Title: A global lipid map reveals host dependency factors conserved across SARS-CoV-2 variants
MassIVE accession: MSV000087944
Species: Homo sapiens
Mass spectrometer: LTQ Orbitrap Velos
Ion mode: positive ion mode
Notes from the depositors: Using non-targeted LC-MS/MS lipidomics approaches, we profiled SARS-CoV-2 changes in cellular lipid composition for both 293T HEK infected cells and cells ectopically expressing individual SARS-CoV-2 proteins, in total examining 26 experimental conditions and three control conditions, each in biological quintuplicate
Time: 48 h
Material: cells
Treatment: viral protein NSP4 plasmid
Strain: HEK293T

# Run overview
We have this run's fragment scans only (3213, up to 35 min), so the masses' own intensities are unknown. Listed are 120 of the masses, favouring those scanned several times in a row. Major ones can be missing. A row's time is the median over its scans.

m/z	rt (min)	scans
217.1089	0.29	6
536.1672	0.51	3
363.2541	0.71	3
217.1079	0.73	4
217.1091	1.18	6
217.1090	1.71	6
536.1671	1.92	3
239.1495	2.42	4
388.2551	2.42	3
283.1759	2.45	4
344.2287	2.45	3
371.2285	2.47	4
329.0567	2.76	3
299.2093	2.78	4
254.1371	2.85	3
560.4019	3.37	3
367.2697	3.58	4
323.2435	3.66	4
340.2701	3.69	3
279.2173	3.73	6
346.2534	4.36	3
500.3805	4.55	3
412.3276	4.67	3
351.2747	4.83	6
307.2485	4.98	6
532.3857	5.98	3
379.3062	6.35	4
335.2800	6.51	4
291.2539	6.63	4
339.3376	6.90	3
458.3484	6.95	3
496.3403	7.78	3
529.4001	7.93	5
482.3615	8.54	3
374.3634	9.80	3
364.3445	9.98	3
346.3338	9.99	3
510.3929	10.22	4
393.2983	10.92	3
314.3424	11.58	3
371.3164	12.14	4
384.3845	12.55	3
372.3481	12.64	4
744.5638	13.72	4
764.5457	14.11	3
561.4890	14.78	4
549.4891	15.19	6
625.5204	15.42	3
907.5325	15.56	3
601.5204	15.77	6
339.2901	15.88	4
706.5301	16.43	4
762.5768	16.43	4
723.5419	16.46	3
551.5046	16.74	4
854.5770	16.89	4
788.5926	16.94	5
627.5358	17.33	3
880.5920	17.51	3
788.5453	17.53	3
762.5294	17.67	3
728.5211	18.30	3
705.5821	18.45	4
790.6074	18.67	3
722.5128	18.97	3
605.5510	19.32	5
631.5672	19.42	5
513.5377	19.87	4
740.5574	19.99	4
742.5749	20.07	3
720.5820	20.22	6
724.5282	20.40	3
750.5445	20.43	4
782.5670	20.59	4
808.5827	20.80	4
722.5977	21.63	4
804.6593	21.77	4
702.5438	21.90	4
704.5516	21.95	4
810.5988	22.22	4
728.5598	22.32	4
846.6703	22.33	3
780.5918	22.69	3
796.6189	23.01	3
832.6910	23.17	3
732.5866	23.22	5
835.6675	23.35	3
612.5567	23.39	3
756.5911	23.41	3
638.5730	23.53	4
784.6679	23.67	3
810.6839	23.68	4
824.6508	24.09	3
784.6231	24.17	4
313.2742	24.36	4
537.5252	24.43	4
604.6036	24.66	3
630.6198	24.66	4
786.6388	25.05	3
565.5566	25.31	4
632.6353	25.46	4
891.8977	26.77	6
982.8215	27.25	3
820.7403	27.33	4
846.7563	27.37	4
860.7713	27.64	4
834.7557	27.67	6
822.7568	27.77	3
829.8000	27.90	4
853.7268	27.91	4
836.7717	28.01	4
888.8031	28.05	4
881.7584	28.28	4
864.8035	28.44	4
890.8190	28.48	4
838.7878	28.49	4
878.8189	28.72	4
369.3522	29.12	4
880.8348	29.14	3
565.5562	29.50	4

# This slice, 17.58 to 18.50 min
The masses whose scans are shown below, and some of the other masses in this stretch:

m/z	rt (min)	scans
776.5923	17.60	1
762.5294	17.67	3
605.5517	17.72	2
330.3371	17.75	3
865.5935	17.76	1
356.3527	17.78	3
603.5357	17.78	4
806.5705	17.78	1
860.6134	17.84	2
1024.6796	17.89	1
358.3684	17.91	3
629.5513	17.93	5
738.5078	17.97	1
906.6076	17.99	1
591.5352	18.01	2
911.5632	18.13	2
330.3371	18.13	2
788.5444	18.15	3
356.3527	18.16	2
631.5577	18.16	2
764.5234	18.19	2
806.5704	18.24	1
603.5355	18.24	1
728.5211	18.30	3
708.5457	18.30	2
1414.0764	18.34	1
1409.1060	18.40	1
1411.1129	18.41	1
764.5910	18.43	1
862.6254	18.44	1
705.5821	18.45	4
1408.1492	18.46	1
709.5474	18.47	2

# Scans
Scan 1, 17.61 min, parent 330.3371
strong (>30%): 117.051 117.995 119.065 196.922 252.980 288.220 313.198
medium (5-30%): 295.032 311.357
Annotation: Tentative composition C20H44NO2+. Some main peaks are unassigned, so the spectrum may be mixed.

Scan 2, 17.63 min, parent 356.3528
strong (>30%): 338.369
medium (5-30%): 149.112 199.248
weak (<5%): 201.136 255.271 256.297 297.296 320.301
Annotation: Composition C22H46NO2+; not identified further. Some main peaks are unassigned, so the spectrum may be mixed.

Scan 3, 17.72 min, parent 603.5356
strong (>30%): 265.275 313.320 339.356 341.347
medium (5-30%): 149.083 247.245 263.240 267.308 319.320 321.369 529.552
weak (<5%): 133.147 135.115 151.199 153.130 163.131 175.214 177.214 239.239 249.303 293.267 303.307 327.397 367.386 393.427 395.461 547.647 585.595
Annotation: Composition C39H71O4+; not identified further. This scan alone may not settle the call. Some main peaks are unassigned, so the spectrum may be mixed.

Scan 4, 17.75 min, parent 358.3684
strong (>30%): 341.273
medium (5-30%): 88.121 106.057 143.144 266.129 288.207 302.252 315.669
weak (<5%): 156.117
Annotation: Tentative composition C22H48NO2+. Some main peaks are unassigned, so the spectrum may be mixed.

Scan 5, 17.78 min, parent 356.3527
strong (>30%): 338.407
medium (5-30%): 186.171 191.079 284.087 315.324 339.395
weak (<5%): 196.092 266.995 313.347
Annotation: Composition C22H46NO2+; not identified further. Some main peaks are unassigned, so the spectrum may be mixed.

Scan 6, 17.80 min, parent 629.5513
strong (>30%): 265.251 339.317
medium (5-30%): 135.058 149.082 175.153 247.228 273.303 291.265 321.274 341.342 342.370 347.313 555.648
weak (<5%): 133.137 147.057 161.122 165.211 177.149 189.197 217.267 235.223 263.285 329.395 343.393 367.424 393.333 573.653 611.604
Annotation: Tentative composition C41H73O4+. Some main peaks are unassigned, so the spectrum may be mixed.

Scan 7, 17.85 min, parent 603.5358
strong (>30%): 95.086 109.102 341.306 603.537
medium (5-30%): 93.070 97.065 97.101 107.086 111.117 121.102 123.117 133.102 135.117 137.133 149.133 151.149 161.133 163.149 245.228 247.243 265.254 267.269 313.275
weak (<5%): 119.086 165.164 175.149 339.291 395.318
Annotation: Ion C39H71O4+, likely [M+H-H2O]+ of C39H72O5; structure open. (p = 0.89).
Peaks: 603.537 C39H71O4+ precursor; 395.318 C24H43O4+; 341.306 C21H41O3+; 339.291 C21H39O3+; 313.275 C19H37O3+; 267.269 C18H35O+; 265.254 C18H33O+; 247.243 C18H31+; 245.228 C18H29+; 175.149 C13H19+; 165.164 C12H21+; 163.149 C12H19+; 161.133 C12H17+; 151.149 C11H19+; 149.133 C11H17+; 137.133 C10H17+; 135.117 C10H15+; 133.102 C10H13+; 123.117 C9H15+; 121.102 C9H13+; 119.086 C9H11+; 111.117 C8H15+; 109.102 C8H13+; 107.086 C8H11+; 97.101 C7H13+; 97.065 C6H9O+; 95.086 C7H11+; 93.070 C7H9+

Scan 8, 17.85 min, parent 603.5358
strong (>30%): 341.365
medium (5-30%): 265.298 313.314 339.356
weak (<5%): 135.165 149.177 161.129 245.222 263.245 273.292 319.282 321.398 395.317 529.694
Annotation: Tentative composition C39H71O4+. This scan alone may not settle the call.

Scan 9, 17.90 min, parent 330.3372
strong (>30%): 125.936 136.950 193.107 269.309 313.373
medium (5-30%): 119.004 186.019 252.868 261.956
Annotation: Tentative composition C20H44NO2+. Some main peaks are unassigned, so the spectrum may be mixed.

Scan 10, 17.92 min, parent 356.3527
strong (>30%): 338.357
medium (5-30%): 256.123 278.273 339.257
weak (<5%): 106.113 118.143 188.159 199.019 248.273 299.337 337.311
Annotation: Composition C22H46NO2+; not identified further. Some main peaks are unassigned, so the spectrum may be mixed.

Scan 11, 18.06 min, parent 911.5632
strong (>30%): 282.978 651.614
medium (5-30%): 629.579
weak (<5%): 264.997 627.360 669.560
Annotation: Tentative composition C47H85NaO13P+. This scan alone may not settle the call.

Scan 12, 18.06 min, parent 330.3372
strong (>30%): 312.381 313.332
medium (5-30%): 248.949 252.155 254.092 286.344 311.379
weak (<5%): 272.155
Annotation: Tentative composition C20H44NO2+. Some main peaks are unassigned, so the spectrum may be mixed.

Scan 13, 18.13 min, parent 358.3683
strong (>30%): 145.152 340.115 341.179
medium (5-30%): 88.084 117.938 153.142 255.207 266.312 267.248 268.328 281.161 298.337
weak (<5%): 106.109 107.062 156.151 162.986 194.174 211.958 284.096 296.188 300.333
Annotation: Tentative composition C22H48NO2+. Some main peaks are unassigned, so the spectrum may be mixed.

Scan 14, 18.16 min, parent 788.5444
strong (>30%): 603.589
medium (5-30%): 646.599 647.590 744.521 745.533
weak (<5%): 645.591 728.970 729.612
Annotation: Tentatively the lipid PS 36:2 (C42H78NO10P, [M+H]+). (p = 0.57).
Peaks: 744.521 C40H75NO9P+ loss of C2H4O

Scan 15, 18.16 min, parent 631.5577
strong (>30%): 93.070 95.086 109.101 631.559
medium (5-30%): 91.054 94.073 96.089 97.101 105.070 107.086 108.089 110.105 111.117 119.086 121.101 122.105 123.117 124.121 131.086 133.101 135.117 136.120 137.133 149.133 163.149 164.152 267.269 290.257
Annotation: Fragments with one fitting formula: 163.149 C12H19+, 149.133 C11H17+, 137.133 C10H17+, 135.117 C10H15+, 133.101 C10H13+, 131.086 C10H11+, 123.117 C9H15+, 121.101 C9H13+, 119.086 C9H11+, 111.117 C8H15+, 109.101 C8H13+, 107.086 C8H11+, 105.070 C8H9+, 97.101 C7H13+, 95.086 C7H11+, 93.070 C7H9+, 91.054 C7H7+. Candidate ion formulas, none certain: C43H71N2O+ 0.13.

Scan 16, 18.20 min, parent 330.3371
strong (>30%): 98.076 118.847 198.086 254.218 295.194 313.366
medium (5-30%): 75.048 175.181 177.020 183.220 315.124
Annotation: Tentative composition C20H44NO2+. Some main peaks are unassigned, so the spectrum may be mixed.

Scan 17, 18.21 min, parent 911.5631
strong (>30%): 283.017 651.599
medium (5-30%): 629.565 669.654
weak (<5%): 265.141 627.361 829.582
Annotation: Ion C47H85NaO13P+, likely [M+Na]+ of C47H85O13P; structure open. (p = 0.82).
Peaks: 283.017 C15H8O4P+

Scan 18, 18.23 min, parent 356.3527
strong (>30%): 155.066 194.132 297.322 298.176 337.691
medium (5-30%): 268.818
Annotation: Composition C22H46NO2+; not identified further. Some main peaks are unassigned, so the spectrum may be mixed.

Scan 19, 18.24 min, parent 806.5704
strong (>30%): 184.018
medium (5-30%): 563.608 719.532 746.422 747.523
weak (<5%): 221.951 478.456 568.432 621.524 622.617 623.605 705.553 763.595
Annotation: Tentative composition C46H81NO8P+. This scan alone may not settle the call. Some main peaks are unassigned, so the spectrum may be mixed.

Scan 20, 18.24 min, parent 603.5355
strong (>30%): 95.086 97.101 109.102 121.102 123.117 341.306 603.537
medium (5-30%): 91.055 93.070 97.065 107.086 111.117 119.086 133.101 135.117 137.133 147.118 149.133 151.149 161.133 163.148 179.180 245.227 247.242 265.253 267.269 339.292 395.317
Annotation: Ion C39H71O4+, likely [M+H-H2O]+ of C39H72O5; structure open. (p = 0.89). Likely class: Glycerolipids.
Peaks: 603.537 C39H71O4+ precursor; 395.317 C24H43O4+; 341.306 C21H41O3+; 267.269 C18H35O+; 265.253 C18H33O+; 247.242 C18H31+; 245.227 C18H29+; 179.180 C13H23+; 163.148 C12H19+; 161.133 C12H17+; 151.149 C11H19+; 149.133 C11H17+; 147.118 C11H15+; 137.133 C10H17+; 135.117 C10H15+; 133.101 C10H13+; 123.117 C9H15+; 121.102 C9H13+; 119.086 C9H11+; 111.117 C8H15+; 109.102 C8H13+; 107.086 C8H11+; 97.101 C7H13+; 97.065 C6H9O+; 95.086 C7H11+; 93.070 C7H9+; 91.055 C7H7+

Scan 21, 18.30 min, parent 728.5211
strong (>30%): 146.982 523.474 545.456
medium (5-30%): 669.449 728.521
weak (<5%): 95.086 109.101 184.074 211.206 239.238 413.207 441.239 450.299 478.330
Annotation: Ion C38H76NNaO8P+, likely [M+Na]+ of C38H76NO8P; structure open. (p = 0.90).
Peaks: 728.521 C38H76NNaO8P+ precursor; 669.449 C35H67NaO8P+ loss of C3H9N; 523.474 C33H63O4+; 146.982 C2H5NaO4P+

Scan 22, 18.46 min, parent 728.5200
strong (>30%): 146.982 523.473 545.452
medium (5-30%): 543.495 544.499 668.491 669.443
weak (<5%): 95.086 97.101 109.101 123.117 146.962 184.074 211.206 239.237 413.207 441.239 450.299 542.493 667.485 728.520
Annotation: Ion C38H76NNaO8P+, likely [M+Na]+ of C38H76NO8P; structure open. (p = 0.89).
Peaks: 728.520 C38H76NNaO8P+ precursor; 523.473 C33H63O4+; 146.982 C2H5NaO4P+

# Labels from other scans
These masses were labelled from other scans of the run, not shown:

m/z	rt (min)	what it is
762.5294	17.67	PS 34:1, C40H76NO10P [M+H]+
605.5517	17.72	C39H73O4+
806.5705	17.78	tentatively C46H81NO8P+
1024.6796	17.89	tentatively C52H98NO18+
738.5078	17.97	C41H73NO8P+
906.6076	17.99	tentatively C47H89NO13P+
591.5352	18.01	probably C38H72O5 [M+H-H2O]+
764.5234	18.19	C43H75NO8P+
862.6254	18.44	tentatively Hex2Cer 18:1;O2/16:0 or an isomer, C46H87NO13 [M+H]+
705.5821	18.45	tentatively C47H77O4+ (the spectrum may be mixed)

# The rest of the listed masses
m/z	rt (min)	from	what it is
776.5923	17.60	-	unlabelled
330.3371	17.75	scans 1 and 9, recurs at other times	tentatively C20H44NO2+ (the spectrum may be mixed) (perhaps background, or a peak's tail)
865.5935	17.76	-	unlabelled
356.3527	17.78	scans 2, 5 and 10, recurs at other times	probably C22H46NO2+ (the spectrum may be mixed) (perhaps background, or a peak's tail)
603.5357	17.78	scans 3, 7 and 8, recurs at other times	probably C39H72O5 [M+H-H2O]+ (perhaps background, or a peak's tail)
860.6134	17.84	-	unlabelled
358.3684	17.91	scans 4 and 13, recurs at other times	tentatively C22H48NO2+ (the spectrum may be mixed) (perhaps background, or a peak's tail)
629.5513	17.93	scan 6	tentatively C41H73O4+ (the spectrum may be mixed)
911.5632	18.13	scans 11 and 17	probably C47H85O13P [M+Na]+
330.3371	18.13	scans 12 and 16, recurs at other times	tentatively C20H44NO2+ (the spectrum may be mixed) (perhaps background, or a peak's tail)
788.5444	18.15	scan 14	tentatively PS 36:2, C42H78NO10P [M+H]+
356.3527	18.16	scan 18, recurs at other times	probably C22H46NO2+ (the spectrum may be mixed) (perhaps background, or a peak's tail)
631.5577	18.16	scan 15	unlabelled
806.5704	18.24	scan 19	tentatively C46H81NO8P+ (the spectrum may be mixed)
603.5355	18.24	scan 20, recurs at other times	probably C39H72O5 [M+H-H2O]+ (perhaps background, or a peak's tail)
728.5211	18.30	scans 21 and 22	probably C38H76NO8P [M+Na]+
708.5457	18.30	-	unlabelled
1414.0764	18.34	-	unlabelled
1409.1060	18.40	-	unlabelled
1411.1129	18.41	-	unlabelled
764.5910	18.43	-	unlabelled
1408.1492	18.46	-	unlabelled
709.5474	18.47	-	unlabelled